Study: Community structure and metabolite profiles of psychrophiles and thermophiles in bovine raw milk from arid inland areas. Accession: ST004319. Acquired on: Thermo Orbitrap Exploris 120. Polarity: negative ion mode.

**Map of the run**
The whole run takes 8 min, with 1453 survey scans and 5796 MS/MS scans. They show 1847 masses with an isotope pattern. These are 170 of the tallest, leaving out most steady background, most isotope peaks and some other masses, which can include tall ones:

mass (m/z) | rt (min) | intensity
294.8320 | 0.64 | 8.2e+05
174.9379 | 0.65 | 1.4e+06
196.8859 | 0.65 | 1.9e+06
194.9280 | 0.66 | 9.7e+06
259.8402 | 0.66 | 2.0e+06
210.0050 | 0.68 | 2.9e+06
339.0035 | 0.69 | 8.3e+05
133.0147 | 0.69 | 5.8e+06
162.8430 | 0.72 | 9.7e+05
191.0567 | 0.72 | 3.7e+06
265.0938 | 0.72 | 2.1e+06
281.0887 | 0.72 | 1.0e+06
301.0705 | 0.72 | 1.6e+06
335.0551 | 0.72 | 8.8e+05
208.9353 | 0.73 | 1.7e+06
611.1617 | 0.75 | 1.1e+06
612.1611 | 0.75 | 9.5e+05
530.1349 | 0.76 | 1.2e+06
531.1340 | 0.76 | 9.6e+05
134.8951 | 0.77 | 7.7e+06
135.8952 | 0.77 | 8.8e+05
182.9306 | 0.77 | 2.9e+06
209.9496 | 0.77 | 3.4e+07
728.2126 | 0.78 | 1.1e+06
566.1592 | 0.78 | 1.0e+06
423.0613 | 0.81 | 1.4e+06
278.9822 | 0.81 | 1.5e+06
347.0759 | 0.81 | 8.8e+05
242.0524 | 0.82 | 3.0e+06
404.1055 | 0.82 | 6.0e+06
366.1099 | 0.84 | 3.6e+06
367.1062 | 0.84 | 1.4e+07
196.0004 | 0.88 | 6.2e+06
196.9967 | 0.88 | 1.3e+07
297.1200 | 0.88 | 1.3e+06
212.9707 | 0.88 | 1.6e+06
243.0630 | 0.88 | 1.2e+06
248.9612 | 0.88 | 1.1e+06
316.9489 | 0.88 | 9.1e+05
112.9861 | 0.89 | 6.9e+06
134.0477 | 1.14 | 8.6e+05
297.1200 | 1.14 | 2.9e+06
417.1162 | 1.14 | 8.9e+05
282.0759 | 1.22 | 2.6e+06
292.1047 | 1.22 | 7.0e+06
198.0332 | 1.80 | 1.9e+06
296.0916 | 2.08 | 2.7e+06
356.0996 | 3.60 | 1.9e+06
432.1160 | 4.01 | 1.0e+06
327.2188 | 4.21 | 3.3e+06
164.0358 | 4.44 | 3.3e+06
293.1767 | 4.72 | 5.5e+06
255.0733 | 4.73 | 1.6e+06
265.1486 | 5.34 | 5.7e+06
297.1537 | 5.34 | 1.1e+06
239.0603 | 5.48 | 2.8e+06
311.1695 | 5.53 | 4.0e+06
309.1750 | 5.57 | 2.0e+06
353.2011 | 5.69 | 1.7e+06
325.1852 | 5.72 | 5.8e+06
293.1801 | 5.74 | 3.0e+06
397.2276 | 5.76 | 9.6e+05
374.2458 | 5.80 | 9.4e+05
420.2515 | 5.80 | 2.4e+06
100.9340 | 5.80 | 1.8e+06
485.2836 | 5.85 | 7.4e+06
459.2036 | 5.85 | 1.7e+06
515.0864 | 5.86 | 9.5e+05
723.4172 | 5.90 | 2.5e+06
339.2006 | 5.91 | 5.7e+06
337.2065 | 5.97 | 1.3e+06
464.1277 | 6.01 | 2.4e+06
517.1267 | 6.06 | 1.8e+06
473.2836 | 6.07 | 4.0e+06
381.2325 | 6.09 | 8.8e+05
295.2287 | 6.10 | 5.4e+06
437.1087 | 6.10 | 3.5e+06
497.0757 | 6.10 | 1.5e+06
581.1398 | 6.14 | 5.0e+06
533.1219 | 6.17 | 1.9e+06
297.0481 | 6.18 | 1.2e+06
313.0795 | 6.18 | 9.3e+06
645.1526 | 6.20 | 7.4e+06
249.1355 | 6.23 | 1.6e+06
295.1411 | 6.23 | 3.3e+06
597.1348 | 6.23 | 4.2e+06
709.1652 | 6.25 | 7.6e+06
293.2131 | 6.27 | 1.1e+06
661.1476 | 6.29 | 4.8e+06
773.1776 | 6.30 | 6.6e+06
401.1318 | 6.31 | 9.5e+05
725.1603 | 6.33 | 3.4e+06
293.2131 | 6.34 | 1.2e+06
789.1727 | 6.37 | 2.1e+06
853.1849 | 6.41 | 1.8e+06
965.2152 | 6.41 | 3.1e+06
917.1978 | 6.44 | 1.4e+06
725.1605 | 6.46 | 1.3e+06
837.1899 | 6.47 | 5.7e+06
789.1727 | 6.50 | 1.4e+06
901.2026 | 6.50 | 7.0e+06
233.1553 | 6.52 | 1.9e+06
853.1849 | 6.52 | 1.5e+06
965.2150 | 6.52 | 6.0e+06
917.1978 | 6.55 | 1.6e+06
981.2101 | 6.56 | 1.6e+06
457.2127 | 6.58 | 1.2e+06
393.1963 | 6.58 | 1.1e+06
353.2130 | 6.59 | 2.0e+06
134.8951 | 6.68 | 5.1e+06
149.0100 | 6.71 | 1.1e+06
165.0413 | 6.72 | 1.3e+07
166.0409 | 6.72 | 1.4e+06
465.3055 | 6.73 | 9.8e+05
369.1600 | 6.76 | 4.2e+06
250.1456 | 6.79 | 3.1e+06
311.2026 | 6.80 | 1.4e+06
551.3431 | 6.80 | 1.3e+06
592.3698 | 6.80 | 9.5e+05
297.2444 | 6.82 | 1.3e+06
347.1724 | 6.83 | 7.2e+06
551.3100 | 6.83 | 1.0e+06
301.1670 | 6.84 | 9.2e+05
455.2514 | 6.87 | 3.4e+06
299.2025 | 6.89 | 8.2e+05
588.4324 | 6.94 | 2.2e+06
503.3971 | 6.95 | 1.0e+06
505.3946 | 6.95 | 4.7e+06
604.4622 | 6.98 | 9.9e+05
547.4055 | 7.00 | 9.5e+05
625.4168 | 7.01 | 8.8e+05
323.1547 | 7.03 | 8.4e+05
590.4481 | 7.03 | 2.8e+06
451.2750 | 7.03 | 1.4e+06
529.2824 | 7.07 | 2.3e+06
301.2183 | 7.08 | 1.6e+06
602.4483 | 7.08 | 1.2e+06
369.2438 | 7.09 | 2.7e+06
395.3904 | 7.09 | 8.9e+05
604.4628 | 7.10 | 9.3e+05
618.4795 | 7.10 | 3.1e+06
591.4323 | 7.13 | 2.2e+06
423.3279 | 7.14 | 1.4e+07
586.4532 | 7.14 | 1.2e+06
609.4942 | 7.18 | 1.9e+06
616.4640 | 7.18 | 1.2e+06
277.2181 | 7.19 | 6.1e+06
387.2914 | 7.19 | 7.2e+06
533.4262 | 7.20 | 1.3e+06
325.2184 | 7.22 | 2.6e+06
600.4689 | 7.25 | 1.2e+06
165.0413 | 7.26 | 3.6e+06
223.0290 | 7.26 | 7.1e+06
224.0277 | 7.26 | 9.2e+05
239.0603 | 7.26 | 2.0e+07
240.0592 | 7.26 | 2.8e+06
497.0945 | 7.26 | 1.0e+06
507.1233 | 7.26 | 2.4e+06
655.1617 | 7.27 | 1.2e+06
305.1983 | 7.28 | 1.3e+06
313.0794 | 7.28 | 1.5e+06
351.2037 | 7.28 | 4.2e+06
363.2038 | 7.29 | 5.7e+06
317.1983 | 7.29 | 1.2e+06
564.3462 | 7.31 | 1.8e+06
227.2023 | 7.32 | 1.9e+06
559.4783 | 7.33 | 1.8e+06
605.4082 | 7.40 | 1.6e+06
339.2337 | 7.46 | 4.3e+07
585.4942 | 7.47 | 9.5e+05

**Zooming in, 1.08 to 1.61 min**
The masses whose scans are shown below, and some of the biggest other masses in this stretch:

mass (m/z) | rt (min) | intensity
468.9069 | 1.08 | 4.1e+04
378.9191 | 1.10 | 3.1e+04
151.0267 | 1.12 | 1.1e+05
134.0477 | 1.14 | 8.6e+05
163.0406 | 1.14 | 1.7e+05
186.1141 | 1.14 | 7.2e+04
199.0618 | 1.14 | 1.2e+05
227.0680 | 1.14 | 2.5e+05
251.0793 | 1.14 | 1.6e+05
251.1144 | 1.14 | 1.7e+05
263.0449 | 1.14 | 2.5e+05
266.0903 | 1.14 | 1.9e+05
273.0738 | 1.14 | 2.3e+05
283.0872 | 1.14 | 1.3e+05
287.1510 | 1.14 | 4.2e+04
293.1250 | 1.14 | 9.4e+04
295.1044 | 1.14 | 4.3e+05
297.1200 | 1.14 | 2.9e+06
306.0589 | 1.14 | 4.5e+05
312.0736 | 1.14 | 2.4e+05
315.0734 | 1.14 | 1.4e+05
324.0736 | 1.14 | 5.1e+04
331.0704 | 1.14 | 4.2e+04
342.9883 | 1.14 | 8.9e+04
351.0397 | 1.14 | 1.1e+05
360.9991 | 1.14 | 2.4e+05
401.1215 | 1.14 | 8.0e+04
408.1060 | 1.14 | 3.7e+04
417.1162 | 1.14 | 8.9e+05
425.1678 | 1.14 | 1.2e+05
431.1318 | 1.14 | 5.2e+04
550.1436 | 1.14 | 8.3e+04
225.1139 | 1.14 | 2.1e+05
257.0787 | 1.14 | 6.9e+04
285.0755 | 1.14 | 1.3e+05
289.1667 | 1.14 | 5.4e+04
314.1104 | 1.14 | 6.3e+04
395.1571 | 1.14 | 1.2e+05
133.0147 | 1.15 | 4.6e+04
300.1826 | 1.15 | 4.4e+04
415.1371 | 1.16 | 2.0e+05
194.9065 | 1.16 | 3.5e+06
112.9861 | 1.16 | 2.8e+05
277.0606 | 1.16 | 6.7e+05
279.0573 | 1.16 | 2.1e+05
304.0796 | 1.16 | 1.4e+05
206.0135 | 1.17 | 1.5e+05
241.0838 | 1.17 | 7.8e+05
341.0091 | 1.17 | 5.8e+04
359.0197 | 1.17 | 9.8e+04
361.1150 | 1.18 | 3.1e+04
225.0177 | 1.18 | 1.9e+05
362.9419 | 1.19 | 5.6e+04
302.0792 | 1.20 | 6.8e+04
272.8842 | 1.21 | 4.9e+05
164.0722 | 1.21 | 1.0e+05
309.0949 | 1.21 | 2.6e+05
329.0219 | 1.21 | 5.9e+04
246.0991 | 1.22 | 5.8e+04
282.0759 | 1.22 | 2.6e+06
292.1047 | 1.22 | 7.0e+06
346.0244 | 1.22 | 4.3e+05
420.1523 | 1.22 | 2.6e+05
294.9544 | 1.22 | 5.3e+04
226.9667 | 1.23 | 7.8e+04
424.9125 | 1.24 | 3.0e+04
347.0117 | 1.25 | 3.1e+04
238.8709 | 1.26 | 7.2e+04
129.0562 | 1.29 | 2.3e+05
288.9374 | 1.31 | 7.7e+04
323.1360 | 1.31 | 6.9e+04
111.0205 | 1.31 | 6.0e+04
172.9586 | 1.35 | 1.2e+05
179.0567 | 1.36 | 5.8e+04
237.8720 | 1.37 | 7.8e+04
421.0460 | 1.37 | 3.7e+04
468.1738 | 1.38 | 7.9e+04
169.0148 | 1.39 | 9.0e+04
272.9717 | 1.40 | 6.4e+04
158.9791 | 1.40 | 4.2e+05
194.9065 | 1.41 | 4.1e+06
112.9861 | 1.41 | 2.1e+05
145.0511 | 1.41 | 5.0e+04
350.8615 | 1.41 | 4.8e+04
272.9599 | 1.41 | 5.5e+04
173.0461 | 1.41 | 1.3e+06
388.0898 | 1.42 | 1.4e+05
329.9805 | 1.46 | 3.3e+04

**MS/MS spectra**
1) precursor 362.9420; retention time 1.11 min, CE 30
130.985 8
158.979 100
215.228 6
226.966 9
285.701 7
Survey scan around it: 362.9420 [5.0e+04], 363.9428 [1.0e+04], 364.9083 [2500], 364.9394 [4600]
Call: Reads as inorganic or metal-containing ion. Confidence 0.80.

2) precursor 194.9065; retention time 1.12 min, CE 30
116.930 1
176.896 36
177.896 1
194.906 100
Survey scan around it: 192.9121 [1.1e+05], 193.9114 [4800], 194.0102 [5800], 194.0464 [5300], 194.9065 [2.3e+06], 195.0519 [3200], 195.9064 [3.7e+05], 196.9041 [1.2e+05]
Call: Reads as inorganic or metal-containing ion. Confidence 0.80.

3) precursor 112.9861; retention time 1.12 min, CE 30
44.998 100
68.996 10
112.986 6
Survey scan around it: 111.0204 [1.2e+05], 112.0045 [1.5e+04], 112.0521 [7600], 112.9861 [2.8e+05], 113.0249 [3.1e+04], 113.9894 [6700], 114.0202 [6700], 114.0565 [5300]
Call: Ion formula probably C2F3O2-. Some main peaks are unassigned, so the spectrum may be mixed.

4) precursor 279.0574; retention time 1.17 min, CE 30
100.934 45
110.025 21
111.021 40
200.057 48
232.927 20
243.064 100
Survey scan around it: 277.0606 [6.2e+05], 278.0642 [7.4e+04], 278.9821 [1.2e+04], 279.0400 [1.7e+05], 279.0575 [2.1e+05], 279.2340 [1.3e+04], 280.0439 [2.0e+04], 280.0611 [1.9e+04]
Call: No confident match or formula.

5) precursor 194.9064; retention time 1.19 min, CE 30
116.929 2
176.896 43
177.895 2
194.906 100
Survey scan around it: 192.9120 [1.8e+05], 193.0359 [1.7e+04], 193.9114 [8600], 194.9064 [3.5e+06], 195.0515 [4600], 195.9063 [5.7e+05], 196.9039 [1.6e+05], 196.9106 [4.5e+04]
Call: Reads as inorganic or metal-containing ion. Confidence 0.80.

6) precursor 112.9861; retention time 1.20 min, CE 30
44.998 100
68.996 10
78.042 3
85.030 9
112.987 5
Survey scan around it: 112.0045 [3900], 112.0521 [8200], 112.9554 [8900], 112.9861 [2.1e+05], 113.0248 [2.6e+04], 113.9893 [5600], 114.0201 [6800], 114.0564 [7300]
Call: Ion formula probably C2F3O2-. Some main peaks are unassigned, so the spectrum may be mixed.

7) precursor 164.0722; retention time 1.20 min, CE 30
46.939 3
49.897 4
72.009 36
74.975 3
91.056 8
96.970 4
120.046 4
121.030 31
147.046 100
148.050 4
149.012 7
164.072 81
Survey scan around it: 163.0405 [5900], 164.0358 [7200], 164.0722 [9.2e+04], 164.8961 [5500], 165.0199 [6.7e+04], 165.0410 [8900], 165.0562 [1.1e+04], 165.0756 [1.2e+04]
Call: Fragments: 147.046 C9H7O2-, 121.030 C7H5O2-, 91.056 C7H7-, 72.009 C2H2NO2-. Level 2: Phenylalanine | C9H11NO2 | [M-H]- | NC(Cc1ccccc1)C(=O)O

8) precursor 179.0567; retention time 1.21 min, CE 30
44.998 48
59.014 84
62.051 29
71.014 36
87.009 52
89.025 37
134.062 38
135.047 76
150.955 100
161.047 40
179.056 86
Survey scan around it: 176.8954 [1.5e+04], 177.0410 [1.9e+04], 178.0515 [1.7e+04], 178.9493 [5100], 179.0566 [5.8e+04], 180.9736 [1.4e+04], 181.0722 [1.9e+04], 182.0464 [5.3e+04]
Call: Mass differences fit H2O to 161.047. Composition C6H11O6-; not identified further. Confidence 0.96.

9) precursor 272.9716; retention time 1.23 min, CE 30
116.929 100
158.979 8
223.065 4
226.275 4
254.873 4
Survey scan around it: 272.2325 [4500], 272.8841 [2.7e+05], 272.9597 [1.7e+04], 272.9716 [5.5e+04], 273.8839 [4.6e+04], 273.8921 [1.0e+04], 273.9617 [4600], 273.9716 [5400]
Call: Reads as inorganic or metal-containing ion. Confidence 0.80. The spectrum may be mixed.

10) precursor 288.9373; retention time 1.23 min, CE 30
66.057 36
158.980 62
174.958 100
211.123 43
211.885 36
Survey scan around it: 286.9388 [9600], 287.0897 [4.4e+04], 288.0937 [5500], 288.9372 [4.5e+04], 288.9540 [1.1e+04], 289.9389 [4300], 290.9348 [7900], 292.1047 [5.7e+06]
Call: Reads as inorganic or metal-containing ion. Confidence 0.65.

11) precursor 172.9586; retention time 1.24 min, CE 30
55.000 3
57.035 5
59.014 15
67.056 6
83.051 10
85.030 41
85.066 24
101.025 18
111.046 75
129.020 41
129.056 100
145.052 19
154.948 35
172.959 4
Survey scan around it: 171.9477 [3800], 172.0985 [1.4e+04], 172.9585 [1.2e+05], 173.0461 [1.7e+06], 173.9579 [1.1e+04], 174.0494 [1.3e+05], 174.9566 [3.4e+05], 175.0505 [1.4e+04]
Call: Mass differences fit H2O to 154.948. The spectrum may be mixed.

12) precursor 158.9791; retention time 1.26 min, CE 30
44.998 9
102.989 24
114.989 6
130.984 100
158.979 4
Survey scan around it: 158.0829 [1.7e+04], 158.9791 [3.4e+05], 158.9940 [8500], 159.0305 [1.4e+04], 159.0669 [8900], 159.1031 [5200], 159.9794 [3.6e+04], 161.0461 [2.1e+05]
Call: Likely magnesium adduct ion: MgC3H3O6-. Confidence 0.86.

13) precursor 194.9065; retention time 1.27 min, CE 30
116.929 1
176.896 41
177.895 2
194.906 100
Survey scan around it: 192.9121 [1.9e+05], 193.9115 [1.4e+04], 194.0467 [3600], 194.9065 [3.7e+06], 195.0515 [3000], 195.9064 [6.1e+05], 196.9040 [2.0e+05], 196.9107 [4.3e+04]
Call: Reads as inorganic or metal-containing ion. Confidence 0.80.

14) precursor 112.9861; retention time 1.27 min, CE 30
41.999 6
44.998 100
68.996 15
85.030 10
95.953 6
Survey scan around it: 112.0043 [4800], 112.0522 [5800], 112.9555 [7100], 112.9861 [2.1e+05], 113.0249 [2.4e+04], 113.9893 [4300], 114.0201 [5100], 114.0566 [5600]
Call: Mass differences fit CO2 to 68.996. Ion formula probably C2F3O2-. Some main peaks are unassigned, so the spectrum may be mixed.

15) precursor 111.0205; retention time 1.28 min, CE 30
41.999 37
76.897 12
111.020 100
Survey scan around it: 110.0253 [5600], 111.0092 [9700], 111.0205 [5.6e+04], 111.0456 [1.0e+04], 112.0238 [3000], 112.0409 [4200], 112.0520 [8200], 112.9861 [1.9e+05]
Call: Ion formula probably C4H3N2O2-. Confidence 0.78.

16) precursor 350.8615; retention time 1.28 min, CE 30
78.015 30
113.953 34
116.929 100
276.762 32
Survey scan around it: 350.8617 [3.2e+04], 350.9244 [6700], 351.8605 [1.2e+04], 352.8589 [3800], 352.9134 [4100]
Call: Reads as inorganic or metal-containing ion. Confidence 0.65.

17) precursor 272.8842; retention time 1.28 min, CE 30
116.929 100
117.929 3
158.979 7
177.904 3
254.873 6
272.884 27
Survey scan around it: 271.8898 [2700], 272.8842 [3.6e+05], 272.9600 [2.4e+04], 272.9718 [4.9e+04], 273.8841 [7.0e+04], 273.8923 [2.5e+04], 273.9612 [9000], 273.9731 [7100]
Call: Reads as inorganic or metal-containing ion. Confidence 0.80.

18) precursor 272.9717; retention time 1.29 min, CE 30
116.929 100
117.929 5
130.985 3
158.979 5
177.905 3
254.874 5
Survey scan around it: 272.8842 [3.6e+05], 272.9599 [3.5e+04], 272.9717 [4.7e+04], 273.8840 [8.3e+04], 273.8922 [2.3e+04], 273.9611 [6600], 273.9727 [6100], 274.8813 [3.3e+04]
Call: Reads as inorganic or metal-containing ion. Confidence 0.80. The spectrum may be mixed.

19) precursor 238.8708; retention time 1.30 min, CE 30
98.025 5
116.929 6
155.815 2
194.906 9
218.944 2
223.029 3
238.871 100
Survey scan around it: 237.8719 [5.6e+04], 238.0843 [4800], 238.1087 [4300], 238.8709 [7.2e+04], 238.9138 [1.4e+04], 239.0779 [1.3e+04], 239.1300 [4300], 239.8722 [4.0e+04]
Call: Reads as inorganic or metal-containing ion. Confidence 0.80.

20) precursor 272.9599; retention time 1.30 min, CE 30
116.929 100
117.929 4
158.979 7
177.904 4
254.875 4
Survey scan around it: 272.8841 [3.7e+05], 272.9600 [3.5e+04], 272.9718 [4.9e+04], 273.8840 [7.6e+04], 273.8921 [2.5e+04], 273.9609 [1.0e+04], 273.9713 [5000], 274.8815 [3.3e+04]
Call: Reads as inorganic or metal-containing ion. Confidence 0.80. The spectrum may be mixed.

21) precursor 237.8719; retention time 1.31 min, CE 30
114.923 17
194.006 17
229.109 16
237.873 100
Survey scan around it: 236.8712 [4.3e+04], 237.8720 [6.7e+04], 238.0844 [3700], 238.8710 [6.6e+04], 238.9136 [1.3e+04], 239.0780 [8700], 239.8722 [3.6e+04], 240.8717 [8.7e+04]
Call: Reads as inorganic or metal-containing ion. This scan alone may not settle the call. Confidence 0.78.

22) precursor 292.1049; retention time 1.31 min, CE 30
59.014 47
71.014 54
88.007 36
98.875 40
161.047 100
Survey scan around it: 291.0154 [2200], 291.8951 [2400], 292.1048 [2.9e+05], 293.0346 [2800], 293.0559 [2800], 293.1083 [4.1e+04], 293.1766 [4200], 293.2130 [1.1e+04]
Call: Tentatively Linamarin, CC(C)(C#N)OC1OC(CO)C(O)C(O)C1O or a related isomer (C10H17NO6, [M+HCOO]-). This scan alone may not settle the call. Confidence 0.57.

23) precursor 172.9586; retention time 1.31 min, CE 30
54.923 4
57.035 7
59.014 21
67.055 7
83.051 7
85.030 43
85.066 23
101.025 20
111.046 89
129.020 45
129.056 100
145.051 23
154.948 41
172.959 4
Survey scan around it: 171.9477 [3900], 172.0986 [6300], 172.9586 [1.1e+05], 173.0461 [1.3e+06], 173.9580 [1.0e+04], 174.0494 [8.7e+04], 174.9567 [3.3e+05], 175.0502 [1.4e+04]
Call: Mass differences fit H2O to 154.948. The spectrum may be mixed.

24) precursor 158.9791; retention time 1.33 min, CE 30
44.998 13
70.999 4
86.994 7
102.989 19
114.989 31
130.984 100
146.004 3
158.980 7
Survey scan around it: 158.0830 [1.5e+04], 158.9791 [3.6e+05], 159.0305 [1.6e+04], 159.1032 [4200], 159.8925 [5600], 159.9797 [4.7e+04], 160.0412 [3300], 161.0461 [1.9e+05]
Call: Likely magnesium adduct ion: MgC3H3O6-. Confidence 0.70.

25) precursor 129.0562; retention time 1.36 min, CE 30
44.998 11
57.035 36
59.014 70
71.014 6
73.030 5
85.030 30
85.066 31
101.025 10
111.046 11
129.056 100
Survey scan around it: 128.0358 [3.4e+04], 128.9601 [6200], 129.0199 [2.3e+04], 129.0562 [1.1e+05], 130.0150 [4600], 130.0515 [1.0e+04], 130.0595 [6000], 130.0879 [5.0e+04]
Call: Composition C6H9O3-; not identified further. Confidence 1.00.

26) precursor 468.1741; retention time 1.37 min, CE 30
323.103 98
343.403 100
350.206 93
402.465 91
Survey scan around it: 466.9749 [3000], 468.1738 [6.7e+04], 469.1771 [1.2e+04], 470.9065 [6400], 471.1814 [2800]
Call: Ion formula probably C18H30NO13-. Some main peaks are unassigned, so the spectrum may be mixed.

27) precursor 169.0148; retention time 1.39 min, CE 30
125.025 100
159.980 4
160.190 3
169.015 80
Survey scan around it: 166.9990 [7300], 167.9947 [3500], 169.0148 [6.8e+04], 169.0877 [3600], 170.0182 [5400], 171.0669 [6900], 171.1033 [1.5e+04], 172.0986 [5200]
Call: Composition C7H5O5-; not identified further. Confidence 1.00.

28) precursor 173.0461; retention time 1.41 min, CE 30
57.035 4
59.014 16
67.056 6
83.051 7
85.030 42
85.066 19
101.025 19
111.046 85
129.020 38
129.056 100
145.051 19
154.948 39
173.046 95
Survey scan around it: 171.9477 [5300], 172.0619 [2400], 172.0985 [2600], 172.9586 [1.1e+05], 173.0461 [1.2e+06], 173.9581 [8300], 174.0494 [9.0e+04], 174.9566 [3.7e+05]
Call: Fragment formulas: 129.056 C6H9O3-, 129.020 C5H5O4-, 111.046 C6H7O2-, 85.030 C4H5O2-. Composition C7H9O5-; not identified further. Confidence 1.00.

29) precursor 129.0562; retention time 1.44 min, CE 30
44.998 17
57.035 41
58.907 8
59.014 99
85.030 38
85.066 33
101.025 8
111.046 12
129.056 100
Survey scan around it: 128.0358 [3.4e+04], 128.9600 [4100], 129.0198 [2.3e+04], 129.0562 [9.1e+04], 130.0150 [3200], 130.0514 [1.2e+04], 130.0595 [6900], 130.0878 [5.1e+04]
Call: Composition C6H9O3-; not identified further. Confidence 1.00.

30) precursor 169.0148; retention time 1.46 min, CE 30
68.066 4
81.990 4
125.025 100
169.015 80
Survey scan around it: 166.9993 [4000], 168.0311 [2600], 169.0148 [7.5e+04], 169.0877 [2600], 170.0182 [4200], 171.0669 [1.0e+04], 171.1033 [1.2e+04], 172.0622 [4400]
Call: Likely formula C7H6O5 ([M-H]-, ion C7H5O5-). Confidence 0.91.

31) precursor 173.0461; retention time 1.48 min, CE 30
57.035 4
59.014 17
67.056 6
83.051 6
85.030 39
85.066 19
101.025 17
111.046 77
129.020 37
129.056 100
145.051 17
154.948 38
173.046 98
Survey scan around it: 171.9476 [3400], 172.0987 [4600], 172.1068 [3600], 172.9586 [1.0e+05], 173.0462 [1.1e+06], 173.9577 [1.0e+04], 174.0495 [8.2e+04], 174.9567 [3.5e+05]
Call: Composition C7H9O5-; not identified further. Confidence 1.00.

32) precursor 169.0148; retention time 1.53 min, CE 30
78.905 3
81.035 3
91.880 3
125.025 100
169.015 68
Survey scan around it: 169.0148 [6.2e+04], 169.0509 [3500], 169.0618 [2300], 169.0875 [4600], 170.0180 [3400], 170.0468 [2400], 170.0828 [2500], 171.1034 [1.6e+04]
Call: Composition C7H5O5-; not identified further. Confidence 1.00.

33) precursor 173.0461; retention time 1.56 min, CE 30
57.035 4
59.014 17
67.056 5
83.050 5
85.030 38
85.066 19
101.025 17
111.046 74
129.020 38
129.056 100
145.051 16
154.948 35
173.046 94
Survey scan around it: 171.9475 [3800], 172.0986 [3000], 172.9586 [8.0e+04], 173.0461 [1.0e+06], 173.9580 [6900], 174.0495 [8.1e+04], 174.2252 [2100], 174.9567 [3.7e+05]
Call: Fragments: 129.056 C6H9O3-, 129.020 C5H5O4-, 111.046 C6H7O2-, 85.030 C4H5O2-. Composition C7H9O5-; not identified further. Confidence 1.00.

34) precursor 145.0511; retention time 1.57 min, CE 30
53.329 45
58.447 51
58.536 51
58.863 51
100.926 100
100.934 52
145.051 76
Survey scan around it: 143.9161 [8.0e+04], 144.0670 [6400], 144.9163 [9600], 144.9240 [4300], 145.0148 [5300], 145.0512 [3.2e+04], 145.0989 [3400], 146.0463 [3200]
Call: Ion formula probably C6H9O4-. Some main peaks are unassigned, so the spectrum may be mixed.

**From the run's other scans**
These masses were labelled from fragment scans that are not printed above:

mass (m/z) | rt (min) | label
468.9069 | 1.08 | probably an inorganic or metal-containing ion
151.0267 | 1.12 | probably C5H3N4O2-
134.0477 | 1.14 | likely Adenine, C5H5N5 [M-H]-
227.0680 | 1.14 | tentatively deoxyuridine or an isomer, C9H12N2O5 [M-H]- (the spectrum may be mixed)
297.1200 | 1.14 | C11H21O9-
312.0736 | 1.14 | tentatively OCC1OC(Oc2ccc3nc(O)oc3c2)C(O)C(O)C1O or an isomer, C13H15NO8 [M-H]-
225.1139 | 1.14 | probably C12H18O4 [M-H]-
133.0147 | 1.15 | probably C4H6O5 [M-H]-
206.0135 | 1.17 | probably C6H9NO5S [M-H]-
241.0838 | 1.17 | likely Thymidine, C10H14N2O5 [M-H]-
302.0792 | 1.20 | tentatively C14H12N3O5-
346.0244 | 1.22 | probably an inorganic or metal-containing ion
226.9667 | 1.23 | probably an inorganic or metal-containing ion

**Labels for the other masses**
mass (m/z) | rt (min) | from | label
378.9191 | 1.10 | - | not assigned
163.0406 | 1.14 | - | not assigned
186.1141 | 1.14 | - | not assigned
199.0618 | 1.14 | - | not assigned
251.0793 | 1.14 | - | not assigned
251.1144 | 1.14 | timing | probably [M-H]- of the molecule that gives 297.1200 (C10H20O7)
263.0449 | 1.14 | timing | probably [M+Cl]- of the molecule that gives 227.0680 (tentatively deoxyuridine or an isomer)
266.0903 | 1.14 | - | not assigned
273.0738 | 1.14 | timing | probably [M+HCOO]- of the molecule that gives 227.0680 (tentatively deoxyuridine or an isomer)
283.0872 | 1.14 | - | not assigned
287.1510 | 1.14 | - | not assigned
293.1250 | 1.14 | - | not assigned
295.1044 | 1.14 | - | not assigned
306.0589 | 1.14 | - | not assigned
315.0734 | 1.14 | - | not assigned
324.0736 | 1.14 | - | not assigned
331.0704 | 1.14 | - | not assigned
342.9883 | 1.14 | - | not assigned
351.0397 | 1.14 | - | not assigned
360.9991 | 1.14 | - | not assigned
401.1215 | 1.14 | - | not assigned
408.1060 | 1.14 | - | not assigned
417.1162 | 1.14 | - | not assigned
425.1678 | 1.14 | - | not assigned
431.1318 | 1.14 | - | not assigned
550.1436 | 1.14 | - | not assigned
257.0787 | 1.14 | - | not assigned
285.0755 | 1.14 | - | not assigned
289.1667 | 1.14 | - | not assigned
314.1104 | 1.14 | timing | probably [M+NO3]- of the molecule that gives 297.1200 (C10H20O7)
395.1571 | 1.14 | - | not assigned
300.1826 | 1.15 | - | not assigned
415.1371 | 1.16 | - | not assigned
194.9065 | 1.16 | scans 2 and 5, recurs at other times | probably an inorganic or metal-containing ion (perhaps background, or a peak's tail)
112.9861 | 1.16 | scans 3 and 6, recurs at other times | tentatively C2F3O2- (the spectrum may be mixed) (perhaps background, or a peak's tail)
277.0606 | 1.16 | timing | probably [M+Cl]- of the molecule that gives 241.0838 (likely Thymidine)
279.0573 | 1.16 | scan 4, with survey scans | probably an isotope peak of 277.0606
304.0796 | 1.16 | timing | probably [M+NO3]- of the molecule that gives 241.0838 (likely Thymidine)
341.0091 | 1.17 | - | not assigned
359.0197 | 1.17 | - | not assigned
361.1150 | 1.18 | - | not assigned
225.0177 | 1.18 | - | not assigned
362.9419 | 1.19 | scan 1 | probably an inorganic or metal-containing ion
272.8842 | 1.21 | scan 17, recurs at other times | probably an inorganic or metal-containing ion (perhaps background, or a peak's tail)
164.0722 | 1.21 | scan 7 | putatively Phenylalanine, C9H11NO2 [M-H]-
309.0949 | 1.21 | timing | probably [M+NO3]- of the molecule that gives 292.1047 (tentatively Linamarin or an isomer)
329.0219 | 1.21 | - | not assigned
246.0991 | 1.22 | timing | probably [M-H]- of the molecule that gives 292.1047 (tentatively Linamarin or an isomer)
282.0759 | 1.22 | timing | probably [M+Cl]- of the molecule that gives 292.1047 (tentatively Linamarin or an isomer)
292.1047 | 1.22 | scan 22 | tentatively Linamarin or an isomer, C10H17NO6 [M+HCOO]-
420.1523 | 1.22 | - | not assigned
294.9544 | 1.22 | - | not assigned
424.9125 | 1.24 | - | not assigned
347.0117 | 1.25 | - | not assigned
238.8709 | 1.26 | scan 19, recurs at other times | probably an inorganic or metal-containing ion (perhaps background, or a peak's tail)
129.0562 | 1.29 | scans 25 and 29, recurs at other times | C6H9O3- (perhaps background, or a peak's tail)
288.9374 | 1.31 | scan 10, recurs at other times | probably an inorganic or metal-containing ion (perhaps background, or a peak's tail)
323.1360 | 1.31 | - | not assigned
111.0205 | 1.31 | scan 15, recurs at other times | tentatively C4H3N2O2- (perhaps background, or a peak's tail)
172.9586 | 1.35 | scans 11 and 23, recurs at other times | not assigned (perhaps background, or a peak's tail)
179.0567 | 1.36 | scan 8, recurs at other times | C6H11O6- (perhaps background, or a peak's tail)
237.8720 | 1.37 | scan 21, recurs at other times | probably an inorganic or metal-containing ion (perhaps background, or a peak's tail)
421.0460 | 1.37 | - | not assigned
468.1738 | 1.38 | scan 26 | tentatively C18H30NO13- (the spectrum may be mixed)
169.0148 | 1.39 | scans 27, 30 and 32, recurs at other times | probably C7H6O5 [M-H]- (perhaps background, or a peak's tail)
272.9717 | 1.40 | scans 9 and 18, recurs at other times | probably an inorganic or metal-containing ion (perhaps background, or a peak's tail)
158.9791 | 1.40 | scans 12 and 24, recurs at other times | probably a magnesium adduct ion (perhaps background, or a peak's tail)
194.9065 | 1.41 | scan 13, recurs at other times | probably an inorganic or metal-containing ion (perhaps background, or a peak's tail)
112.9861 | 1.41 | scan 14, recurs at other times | tentatively C2F3O2- (the spectrum may be mixed) (perhaps background, or a peak's tail)
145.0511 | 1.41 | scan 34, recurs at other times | tentatively C6H9O4- (the spectrum may be mixed) (perhaps background, or a peak's tail)
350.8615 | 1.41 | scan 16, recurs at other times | probably an inorganic or metal-containing ion (perhaps background, or a peak's tail)
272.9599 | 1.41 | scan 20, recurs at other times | probably an inorganic or metal-containing ion (perhaps background, or a peak's tail)
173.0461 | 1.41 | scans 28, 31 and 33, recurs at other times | C7H9O5- (perhaps background, or a peak's tail)
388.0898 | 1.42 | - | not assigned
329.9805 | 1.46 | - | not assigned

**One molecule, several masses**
- At 1.14 min, 3 masses probably come from one molecule, tentatively deoxyuridine or an isomer (C9H12N2O5): 227.0680 [M-H]-, 273.0738 [M+HCOO]- and 263.0449 [M+Cl]-.
- At 1.14 min, 3 masses probably come from one molecule, C10H20O7: 297.1200 [M+HCOO]-, 251.1144 [M-H]- and 314.1104 [M+NO3]-.
- At 1.17 min, 3 masses probably come from one molecule, likely Thymidine (C10H14N2O5): 241.0838 [M-H]-, 277.0606 [M+Cl]- and 304.0796 [M+NO3]-.
- At 1.22 min, 4 masses probably come from one molecule, tentatively Linamarin or an isomer (C10H17NO6): 292.1047 [M+HCOO]-, 246.0991 [M-H]-, 282.0759 [M+Cl]- and 309.0949 [M+NO3]-.